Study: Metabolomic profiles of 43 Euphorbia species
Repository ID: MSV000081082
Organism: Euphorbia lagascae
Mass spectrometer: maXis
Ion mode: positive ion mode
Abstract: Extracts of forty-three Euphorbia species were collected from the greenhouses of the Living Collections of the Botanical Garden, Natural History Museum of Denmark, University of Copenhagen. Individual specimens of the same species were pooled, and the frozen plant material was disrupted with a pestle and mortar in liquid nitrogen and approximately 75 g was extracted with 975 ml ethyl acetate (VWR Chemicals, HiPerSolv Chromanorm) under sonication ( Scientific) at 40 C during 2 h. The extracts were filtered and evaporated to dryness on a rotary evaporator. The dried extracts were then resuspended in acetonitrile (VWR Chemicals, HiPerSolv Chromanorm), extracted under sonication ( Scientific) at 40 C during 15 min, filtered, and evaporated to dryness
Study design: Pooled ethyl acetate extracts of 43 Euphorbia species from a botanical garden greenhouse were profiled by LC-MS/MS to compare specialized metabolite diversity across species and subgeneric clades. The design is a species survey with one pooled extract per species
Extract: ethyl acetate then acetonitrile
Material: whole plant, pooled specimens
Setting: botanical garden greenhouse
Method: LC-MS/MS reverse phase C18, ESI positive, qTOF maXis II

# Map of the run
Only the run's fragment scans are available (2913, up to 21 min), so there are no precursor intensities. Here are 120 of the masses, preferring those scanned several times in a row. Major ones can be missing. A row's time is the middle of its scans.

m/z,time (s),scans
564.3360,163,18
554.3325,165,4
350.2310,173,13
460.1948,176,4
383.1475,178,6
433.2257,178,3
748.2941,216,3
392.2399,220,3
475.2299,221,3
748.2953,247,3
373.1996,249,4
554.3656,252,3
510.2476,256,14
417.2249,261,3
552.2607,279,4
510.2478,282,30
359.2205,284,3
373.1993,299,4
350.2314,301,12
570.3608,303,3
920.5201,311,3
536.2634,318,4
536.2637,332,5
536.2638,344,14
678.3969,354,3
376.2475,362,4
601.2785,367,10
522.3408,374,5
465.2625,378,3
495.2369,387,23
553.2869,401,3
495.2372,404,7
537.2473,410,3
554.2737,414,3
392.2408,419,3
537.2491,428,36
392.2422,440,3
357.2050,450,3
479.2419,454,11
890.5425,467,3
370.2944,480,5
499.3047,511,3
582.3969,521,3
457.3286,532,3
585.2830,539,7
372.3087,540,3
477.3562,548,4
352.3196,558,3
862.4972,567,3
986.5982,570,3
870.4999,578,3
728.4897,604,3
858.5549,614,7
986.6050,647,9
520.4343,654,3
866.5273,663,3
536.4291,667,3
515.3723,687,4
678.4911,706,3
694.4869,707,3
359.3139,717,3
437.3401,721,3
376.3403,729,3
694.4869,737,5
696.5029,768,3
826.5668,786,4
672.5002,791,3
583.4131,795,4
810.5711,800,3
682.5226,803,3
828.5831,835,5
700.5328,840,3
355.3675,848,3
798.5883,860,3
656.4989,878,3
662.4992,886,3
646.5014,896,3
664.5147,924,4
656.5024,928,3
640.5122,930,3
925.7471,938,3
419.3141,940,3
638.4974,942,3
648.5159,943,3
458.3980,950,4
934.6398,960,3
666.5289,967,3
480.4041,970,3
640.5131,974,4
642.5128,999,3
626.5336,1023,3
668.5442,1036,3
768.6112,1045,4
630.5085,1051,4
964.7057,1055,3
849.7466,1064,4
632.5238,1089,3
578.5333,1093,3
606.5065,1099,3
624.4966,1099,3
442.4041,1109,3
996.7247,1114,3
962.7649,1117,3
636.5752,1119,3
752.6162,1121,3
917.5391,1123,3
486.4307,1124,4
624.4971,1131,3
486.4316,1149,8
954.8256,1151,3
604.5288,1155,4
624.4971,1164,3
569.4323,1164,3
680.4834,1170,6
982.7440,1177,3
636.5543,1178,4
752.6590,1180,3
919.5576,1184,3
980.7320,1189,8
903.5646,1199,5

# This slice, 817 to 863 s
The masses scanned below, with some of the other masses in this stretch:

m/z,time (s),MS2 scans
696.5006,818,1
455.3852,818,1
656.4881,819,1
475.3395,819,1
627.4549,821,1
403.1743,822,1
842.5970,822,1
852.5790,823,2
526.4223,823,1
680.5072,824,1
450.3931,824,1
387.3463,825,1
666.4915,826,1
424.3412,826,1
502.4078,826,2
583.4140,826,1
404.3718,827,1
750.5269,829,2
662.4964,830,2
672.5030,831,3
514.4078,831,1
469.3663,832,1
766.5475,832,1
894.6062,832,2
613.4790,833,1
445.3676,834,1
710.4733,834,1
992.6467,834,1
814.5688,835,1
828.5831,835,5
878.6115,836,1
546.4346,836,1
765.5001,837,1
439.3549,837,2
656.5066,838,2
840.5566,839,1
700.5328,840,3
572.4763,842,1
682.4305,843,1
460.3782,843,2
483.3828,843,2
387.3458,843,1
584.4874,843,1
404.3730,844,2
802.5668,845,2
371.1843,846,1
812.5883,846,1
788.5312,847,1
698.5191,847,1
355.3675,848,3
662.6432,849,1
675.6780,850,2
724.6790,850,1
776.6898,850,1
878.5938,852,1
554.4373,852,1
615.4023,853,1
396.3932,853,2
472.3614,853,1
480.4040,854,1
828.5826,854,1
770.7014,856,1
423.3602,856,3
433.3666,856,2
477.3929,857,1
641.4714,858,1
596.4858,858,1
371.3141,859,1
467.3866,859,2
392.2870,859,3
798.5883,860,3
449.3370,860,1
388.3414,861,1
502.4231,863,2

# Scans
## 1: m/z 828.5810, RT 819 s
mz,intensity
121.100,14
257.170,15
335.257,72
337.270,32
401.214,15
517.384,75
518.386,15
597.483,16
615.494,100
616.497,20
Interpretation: No formula scored well. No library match.

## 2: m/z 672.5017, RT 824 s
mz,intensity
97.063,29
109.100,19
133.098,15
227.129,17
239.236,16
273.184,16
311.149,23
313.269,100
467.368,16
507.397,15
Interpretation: Tentative composition C37H70NO9+. This scan alone may not settle the call. Much of the strong signal is not assigned to this ion.

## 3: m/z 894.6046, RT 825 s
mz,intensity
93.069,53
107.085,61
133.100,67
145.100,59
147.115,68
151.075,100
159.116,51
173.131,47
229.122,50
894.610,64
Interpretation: Low-mass fragments fit 173.131 C13H17+, 159.116 C12H15+, 145.100 C11H13+, 107.085 C8H11+, 93.069 C7H9+. No formula scored well. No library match.

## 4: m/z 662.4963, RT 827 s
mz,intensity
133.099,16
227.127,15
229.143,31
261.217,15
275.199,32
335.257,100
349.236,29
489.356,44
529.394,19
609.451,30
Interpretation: Tentative composition C39H68NO7+.
Fragment ions: 489.356: C30H49O5+; 349.236: C21H33O4+; 335.257: C21H35O3+; 275.199: C18H27O2+; 229.143: C12H21O4+; 227.127: C15H17NO+•

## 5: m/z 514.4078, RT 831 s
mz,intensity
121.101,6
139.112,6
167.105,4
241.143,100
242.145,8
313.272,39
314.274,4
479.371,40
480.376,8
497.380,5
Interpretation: Ion formula C29H56NO6+; adduct and structure open. Confidence 0.99.
Fragment ions: 497.380: C29H53O6+ (NH3 lost); 479.371: C29H51O5+ (H2O + NH3 lost); 313.272: C19H37O3+; 241.143: C13H21O4+; 167.105: C10H15O2+

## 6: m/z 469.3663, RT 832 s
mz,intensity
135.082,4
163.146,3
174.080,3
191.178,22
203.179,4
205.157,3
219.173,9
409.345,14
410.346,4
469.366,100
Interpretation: Ion C31H49O3+, likely [M+H]+ of C31H48O3; structure open. Confidence 0.92.
Fragment ions: 469.366: C31H49O3+ precursor; 409.345: C29H45O+ (C2H4O2 lost); 219.173: C15H23O+; 205.157: C14H21O+; 191.178: C14H23+

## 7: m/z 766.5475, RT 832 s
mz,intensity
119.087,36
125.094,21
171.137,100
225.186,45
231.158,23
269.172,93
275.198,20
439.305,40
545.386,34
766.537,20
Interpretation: Low-mass fragments fit 171.137 C10H19O2+. No formula scored well. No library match.

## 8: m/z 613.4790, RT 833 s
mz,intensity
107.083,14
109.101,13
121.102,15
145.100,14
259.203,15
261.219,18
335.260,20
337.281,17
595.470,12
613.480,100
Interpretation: Tentative composition C39H65O5+.

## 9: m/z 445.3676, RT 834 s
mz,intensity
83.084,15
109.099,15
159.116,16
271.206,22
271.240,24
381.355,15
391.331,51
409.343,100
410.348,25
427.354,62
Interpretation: Tentative composition C29H49O3+. This scan alone may not settle the call. Confidence 0.53.
Fragment ions: 427.354: C29H47O2+ (H2O lost); 409.343: C29H45O+ (2 H2O lost); 391.331: C29H43+ (3 H2O lost); 271.240: C20H31+; 159.116: C12H15+; 83.084: C6H11+

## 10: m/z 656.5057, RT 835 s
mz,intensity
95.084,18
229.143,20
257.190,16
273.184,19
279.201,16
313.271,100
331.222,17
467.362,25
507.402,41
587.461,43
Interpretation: Tentative composition C37H70NO8+. Confidence 0.57.
Fragment ions: 507.402: C31H55O5+; 313.271: C19H37O3+; 273.184: C18H25O2+; 229.143: C15H19NO+•

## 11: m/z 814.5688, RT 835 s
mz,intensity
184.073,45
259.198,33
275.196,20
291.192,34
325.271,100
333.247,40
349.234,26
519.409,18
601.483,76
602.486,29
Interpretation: No formula scored well. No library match.

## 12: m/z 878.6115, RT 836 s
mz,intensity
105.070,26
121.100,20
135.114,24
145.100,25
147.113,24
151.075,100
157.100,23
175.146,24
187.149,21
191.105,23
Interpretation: Low-mass fragments fit 157.100 C12H13+, 145.100 C11H13+. No formula scored well. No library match.

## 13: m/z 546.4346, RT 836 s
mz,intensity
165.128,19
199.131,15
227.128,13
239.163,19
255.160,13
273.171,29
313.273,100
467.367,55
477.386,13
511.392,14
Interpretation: Tentative composition C30H60NO7+. Confidence 0.57.
Fragment ions: 467.367: C28H51O5+; 313.273: C19H37O3+; 273.171: C17H23NO2+•; 255.160: C17H21NO+•; 239.163: C14H23O3+; 227.128: C15H17NO+•; 199.131: C11H19O3+

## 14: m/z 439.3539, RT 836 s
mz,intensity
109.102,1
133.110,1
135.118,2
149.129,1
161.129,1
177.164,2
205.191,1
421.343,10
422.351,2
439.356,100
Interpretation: Tentative composition C30H47O2+. Confidence 0.54.
Fragment ions: 439.356: C30H47O2+ precursor; 422.351: C30H46O+•; 421.343: C30H45O+ (H2O lost)

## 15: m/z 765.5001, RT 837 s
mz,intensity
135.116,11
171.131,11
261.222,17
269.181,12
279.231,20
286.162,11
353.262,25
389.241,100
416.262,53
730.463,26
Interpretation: Neutral losses: H2O + NH3 to 730.463. No formula scored well. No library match.

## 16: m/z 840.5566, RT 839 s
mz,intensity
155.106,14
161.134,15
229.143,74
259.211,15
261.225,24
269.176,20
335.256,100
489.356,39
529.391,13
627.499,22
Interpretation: Low-mass fragments fit 155.106 C9H15O2+. No formula scored well. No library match.

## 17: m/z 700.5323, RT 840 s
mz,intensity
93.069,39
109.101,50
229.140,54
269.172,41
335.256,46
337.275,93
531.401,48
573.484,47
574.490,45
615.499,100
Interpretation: Low-mass fragments fit 109.101 C8H13+, 93.069 C7H9+. No formula scored well. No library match.

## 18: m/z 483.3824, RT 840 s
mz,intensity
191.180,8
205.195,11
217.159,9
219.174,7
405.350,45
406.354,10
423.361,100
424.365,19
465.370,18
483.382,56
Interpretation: Ion C32H51O3+, likely [M+H]+ of C32H50O3; structure open. Confidence 0.90. Likely class: Prenol lipids.
Fragment ions: 483.382: C32H51O3+ precursor; 465.370: C32H49O2+ (H2O lost); 423.361: C30H47O+ (C2H4O2 lost); 405.350: C30H45+ (C2H6O3 lost); 219.174: C15H23O+

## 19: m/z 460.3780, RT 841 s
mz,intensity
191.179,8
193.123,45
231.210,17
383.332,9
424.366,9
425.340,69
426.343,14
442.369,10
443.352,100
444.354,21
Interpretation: Ion C29H50NO3+, likely [M+NH4]+ of C29H46O3; structure open.

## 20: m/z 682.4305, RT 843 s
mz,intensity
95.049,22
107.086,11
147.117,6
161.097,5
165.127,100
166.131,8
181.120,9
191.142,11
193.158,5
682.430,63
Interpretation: Low-mass fragments fit 95.049 C6H7O+. No formula scored well. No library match.

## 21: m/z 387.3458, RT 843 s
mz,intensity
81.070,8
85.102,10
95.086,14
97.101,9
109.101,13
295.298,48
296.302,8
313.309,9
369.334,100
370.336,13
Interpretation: Ion formula C23H47O4+; adduct and structure open. Confidence 1.00. Likely class: Glycerolipids.
Fragment ions: 369.334: C23H45O3+ (H2O lost); 313.309: C20H41O2+ (C3H6O2 lost); 295.298: C20H39O+ (C3H8O3 lost); 109.101: C8H13+; 97.101: C7H13+; 81.070: C6H9+

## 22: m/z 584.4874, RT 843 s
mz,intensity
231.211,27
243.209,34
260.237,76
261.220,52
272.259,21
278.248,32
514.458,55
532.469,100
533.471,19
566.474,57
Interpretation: Ion C34H66NO6+, likely [M+H]+ of C34H65NO6; structure open. Confidence 0.90.
Fragment ions: 566.474: C34H64NO5+ (H2O lost); 261.220: C18H29O+; 260.237: C18H30N+; 243.209: C18H27+

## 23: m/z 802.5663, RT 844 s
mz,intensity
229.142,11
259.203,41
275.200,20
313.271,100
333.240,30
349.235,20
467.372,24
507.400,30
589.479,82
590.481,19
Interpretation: No formula scored well. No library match.

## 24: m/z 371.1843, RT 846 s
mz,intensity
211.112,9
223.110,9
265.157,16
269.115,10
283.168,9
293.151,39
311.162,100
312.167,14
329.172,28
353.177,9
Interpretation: Ion formula C22H27O5+; adduct and structure open. Confidence 1.00.
Fragment ions: 329.172: C20H25O4+ (C2H2O lost); 311.162: C20H23O3+ (C2H4O2 lost); 293.151: C20H21O2+ (C2H6O3 lost); 283.168: C19H23O2+ (C3H4O3 lost); 269.115: C17H17O3+; 265.157: C19H21O+; 223.110: C16H15O+

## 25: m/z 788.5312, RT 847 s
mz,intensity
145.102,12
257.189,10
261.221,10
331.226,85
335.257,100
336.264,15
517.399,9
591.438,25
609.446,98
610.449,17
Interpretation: monogalactosyldiacylglycerol; MGDG 18:3_18:5; C45H70O10; [M+NH4]+.
Fragment ions: 609.446: C39H61O5+; 591.438: C39H59O4+; 517.399: C36H53O2+; 335.257: C21H35O3+; 331.226: C21H31O3+; 257.189: C18H25O+

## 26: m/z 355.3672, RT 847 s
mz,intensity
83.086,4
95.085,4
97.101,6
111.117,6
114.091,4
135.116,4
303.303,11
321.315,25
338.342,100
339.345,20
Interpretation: Tentative composition C22H47N2O+.

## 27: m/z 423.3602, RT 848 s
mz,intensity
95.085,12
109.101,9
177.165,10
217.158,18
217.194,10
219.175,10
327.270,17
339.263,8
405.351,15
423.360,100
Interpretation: Ion formula C30H47O+; adduct and structure open.

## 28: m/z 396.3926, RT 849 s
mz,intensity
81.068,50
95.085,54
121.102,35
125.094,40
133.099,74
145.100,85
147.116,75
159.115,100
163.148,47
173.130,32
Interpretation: Tentative composition C24H50N3O+. Another ion of the same compound would help confirm this. Confidence 0.70.
Fragment ions: 163.148: C12H19+; 159.115: C12H15+; 145.100: C11H13+; 95.085: C7H11+; 81.068: C6H9+

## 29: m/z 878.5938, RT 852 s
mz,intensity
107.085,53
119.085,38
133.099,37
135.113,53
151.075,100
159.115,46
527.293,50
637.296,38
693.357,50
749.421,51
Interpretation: Tentative composition C49H84NO12+.

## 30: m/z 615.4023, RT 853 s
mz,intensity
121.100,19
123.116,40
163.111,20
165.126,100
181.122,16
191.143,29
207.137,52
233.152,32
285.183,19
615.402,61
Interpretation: Ion C40H55O5+, likely [M+H]+ of C40H54O5; structure open. Confidence 0.71. Likely class: Prenol lipids.
Fragment ions: 615.402: C40H55O5+ precursor; 285.183: C19H25O2+; 233.152: C15H21O2+; 207.137: C13H19O2+; 181.122: C11H17O2+; 165.126: C11H17O+; 163.111: C11H15O+; 123.116: C9H15+

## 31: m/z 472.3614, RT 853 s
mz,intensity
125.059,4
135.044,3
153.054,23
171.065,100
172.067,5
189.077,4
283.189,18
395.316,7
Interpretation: Tentative composition C26H50NO6+. This scan alone may not settle the call.

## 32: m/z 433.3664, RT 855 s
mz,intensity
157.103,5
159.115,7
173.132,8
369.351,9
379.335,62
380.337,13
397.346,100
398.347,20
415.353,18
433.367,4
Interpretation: Neutral losses: H2O to 415.353. Low-mass fragments fit 173.132 C13H17+, 159.115 C12H15+. No formula scored well. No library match.

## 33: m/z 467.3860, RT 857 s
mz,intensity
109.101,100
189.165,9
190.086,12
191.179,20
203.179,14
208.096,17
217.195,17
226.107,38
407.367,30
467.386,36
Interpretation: Tentative composition C32H51O2+. This scan alone may not settle the call.

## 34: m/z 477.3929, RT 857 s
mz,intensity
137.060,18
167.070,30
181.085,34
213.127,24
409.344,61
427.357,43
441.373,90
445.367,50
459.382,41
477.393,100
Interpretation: Neutral losses: H2O to 459.382, CH4O to 445.367. Low-mass fragments fit 167.070 C9H11O3+. No formula scored well. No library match.

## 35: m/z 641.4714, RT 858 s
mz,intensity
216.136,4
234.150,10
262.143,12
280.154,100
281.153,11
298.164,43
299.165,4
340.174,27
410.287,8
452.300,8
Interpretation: Tentative composition C35H65N2O8+. Confidence 0.67.
Fragment ions: 452.300: C25H42NO6+; 410.287: C23H40NO5+; 340.174: C17H26NO6+; 298.164: C15H24NO5+; 280.154: C18H20N2O+•; 262.143: C15H20NO3+; 216.136: C14H18NO+

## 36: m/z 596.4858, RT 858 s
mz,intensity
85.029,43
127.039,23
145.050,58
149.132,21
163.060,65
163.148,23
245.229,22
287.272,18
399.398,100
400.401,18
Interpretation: [M+NH4]+ of C35H62O6; a weak lead is CCC(CCC(C)C1CCC2C3CCC4CC(OC5OC(CO)C(O)C(O)C5O)CCC4(C)C3CCC12C)C(C)C or something close to it. Confidence 0.51. Likely class: Steroids and steroid derivatives.
Candidates for C35H62O6 [M+NH4]+, with the chance of each: CCC(CCC(C)C1CCC2C3CCC4CC(OC5OC(CO)C(O)C(O)C5O)CCC4(C)C3CCC12C)C(C)C 0.21; none of these 0.79
Fragment ions: 399.398: C29H51+; 287.272: C21H35+; 85.029: C4H5O2+

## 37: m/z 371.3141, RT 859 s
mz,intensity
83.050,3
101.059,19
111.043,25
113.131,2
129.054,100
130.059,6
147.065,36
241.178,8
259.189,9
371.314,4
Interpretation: [M+H]+ of Di(2-ethylhexyl) adipate (C22H42O4); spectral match. CCCCC(CC)COC(=O)CCCCC(=O)OCC(CC)CCCC. (Lipids and lipid-like molecules > Fatty Acyls).
Fragment ions: 371.314: C22H43O4+ precursor; 259.189: C14H27O4+ (piece *OC(=O)CCCCC(=O)OCC(CC)CCCC); 241.178: C14H25O3+ (piece *C(=O)CCCCC(=O)OCC(CC)CCCC); 147.065: C6H11O4+; 129.054: C6H9O3+; 111.043: C6H7O2+; 101.059: C5H9O2+

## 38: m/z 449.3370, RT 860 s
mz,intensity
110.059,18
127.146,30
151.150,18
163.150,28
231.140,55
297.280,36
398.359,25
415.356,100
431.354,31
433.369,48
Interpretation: No formula scored well. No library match.

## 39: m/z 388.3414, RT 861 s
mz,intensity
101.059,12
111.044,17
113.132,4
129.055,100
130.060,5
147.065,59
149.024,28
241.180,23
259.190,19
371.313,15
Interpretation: Appears at about the same time as scan 37, and the two masses fit one molecule, C22H42O4, as [M+H]+ there and [M+NH4]+ here. From this scan alone: Neutral losses: NH3 to 371.313. Low-mass fragments fit 111.044 C6H7O2+, 101.059 C5H9O2+. No formula scored well. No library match.

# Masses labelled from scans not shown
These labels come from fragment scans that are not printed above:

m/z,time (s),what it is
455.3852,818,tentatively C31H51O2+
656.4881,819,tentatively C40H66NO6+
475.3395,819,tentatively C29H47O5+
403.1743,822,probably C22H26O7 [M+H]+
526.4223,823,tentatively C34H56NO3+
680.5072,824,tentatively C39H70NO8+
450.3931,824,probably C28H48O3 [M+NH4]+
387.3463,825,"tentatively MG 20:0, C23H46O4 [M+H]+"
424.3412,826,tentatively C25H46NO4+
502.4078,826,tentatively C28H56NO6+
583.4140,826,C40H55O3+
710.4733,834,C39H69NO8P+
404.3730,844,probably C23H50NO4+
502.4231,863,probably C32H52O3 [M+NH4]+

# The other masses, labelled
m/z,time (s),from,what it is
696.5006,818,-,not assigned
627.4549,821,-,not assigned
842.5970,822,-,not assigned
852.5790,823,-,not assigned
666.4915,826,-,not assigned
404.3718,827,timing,probably [M+NH4]+ of the molecule that gives 387.3463 (tentatively MG 20:0)
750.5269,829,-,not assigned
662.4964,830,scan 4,tentatively C39H68NO7+
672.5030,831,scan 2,tentatively C37H70NO9+ (the spectrum may be mixed)
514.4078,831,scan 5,C29H56NO6+
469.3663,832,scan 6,probably C31H48O3 [M+H]+
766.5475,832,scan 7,not assigned
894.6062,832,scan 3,not assigned
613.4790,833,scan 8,tentatively C39H65O5+
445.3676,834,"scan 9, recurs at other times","tentatively C29H49O3+ (perhaps background, or a peak's tail)"
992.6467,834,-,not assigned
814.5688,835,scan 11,not assigned
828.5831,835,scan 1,not assigned
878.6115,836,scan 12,not assigned
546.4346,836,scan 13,tentatively C30H60NO7+
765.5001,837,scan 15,not assigned
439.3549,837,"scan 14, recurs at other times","tentatively C30H47O2+ (perhaps background, or a peak's tail)"
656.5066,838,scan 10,tentatively C37H70NO8+
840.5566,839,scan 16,not assigned
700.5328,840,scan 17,not assigned
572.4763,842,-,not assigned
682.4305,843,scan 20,not assigned
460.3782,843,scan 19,probably C29H46O3 [M+NH4]+
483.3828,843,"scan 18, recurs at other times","probably C32H50O3 [M+H]+ (perhaps background, or a peak's tail)"
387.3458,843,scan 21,C23H47O4+
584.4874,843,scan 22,probably C34H65NO6 [M+H]+
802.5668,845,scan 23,not assigned
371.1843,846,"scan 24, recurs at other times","C22H27O5+ (perhaps background, or a peak's tail)"
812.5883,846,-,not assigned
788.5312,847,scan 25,"MGDG 18:3_18:5, C45H70O10 [M+NH4]+"
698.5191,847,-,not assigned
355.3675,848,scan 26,tentatively C22H47N2O+
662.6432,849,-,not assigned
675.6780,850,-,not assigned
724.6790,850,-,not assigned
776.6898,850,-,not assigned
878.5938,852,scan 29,tentatively C49H84NO12+
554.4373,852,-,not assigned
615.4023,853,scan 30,probably C40H54O5 [M+H]+
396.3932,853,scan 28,tentatively C24H50N3O+
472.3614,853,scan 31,tentatively C26H50NO6+
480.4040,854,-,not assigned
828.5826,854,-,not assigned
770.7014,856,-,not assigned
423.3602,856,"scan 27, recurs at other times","probably C30H47O+ (perhaps background, or a peak's tail)"
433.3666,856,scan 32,not assigned
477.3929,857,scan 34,not assigned
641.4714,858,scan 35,tentatively C35H65N2O8+
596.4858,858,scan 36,"tentatively CCC(CCC(C)C1CCC2C3CCC4CC(OC5OC(CO)C(O)C(O)C5O)CCC4(C)C3CCC12C)C(C)C or an isomer, C35H62O6 [M+NH4]+"
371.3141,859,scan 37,"putatively Di(2-ethylhexyl) adipate, C22H42O4 [M+H]+, usually a lab contaminant"
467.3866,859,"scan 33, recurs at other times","tentatively C32H51O2+ (perhaps background, or a peak's tail)"
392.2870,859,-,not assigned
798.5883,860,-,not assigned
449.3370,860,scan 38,not assigned
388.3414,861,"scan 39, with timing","probably [M+NH4]+ of the molecule that gives 371.3141 (putatively Di(2-ethylhexyl) adipate), usually a lab contaminant"

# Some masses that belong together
- At 825 s, 2 masses probably come from one molecule, tentatively MG 20:0 (C23H46O4): 387.3463 [M+H]+ and 404.3718 [M+NH4]+.
- At 859 s, 2 masses probably come from one molecule, putatively Di(2-ethylhexyl) adipate (C22H42O4), usually a lab contaminant: 371.3141 [M+H]+ and 388.3414 [M+NH4]+.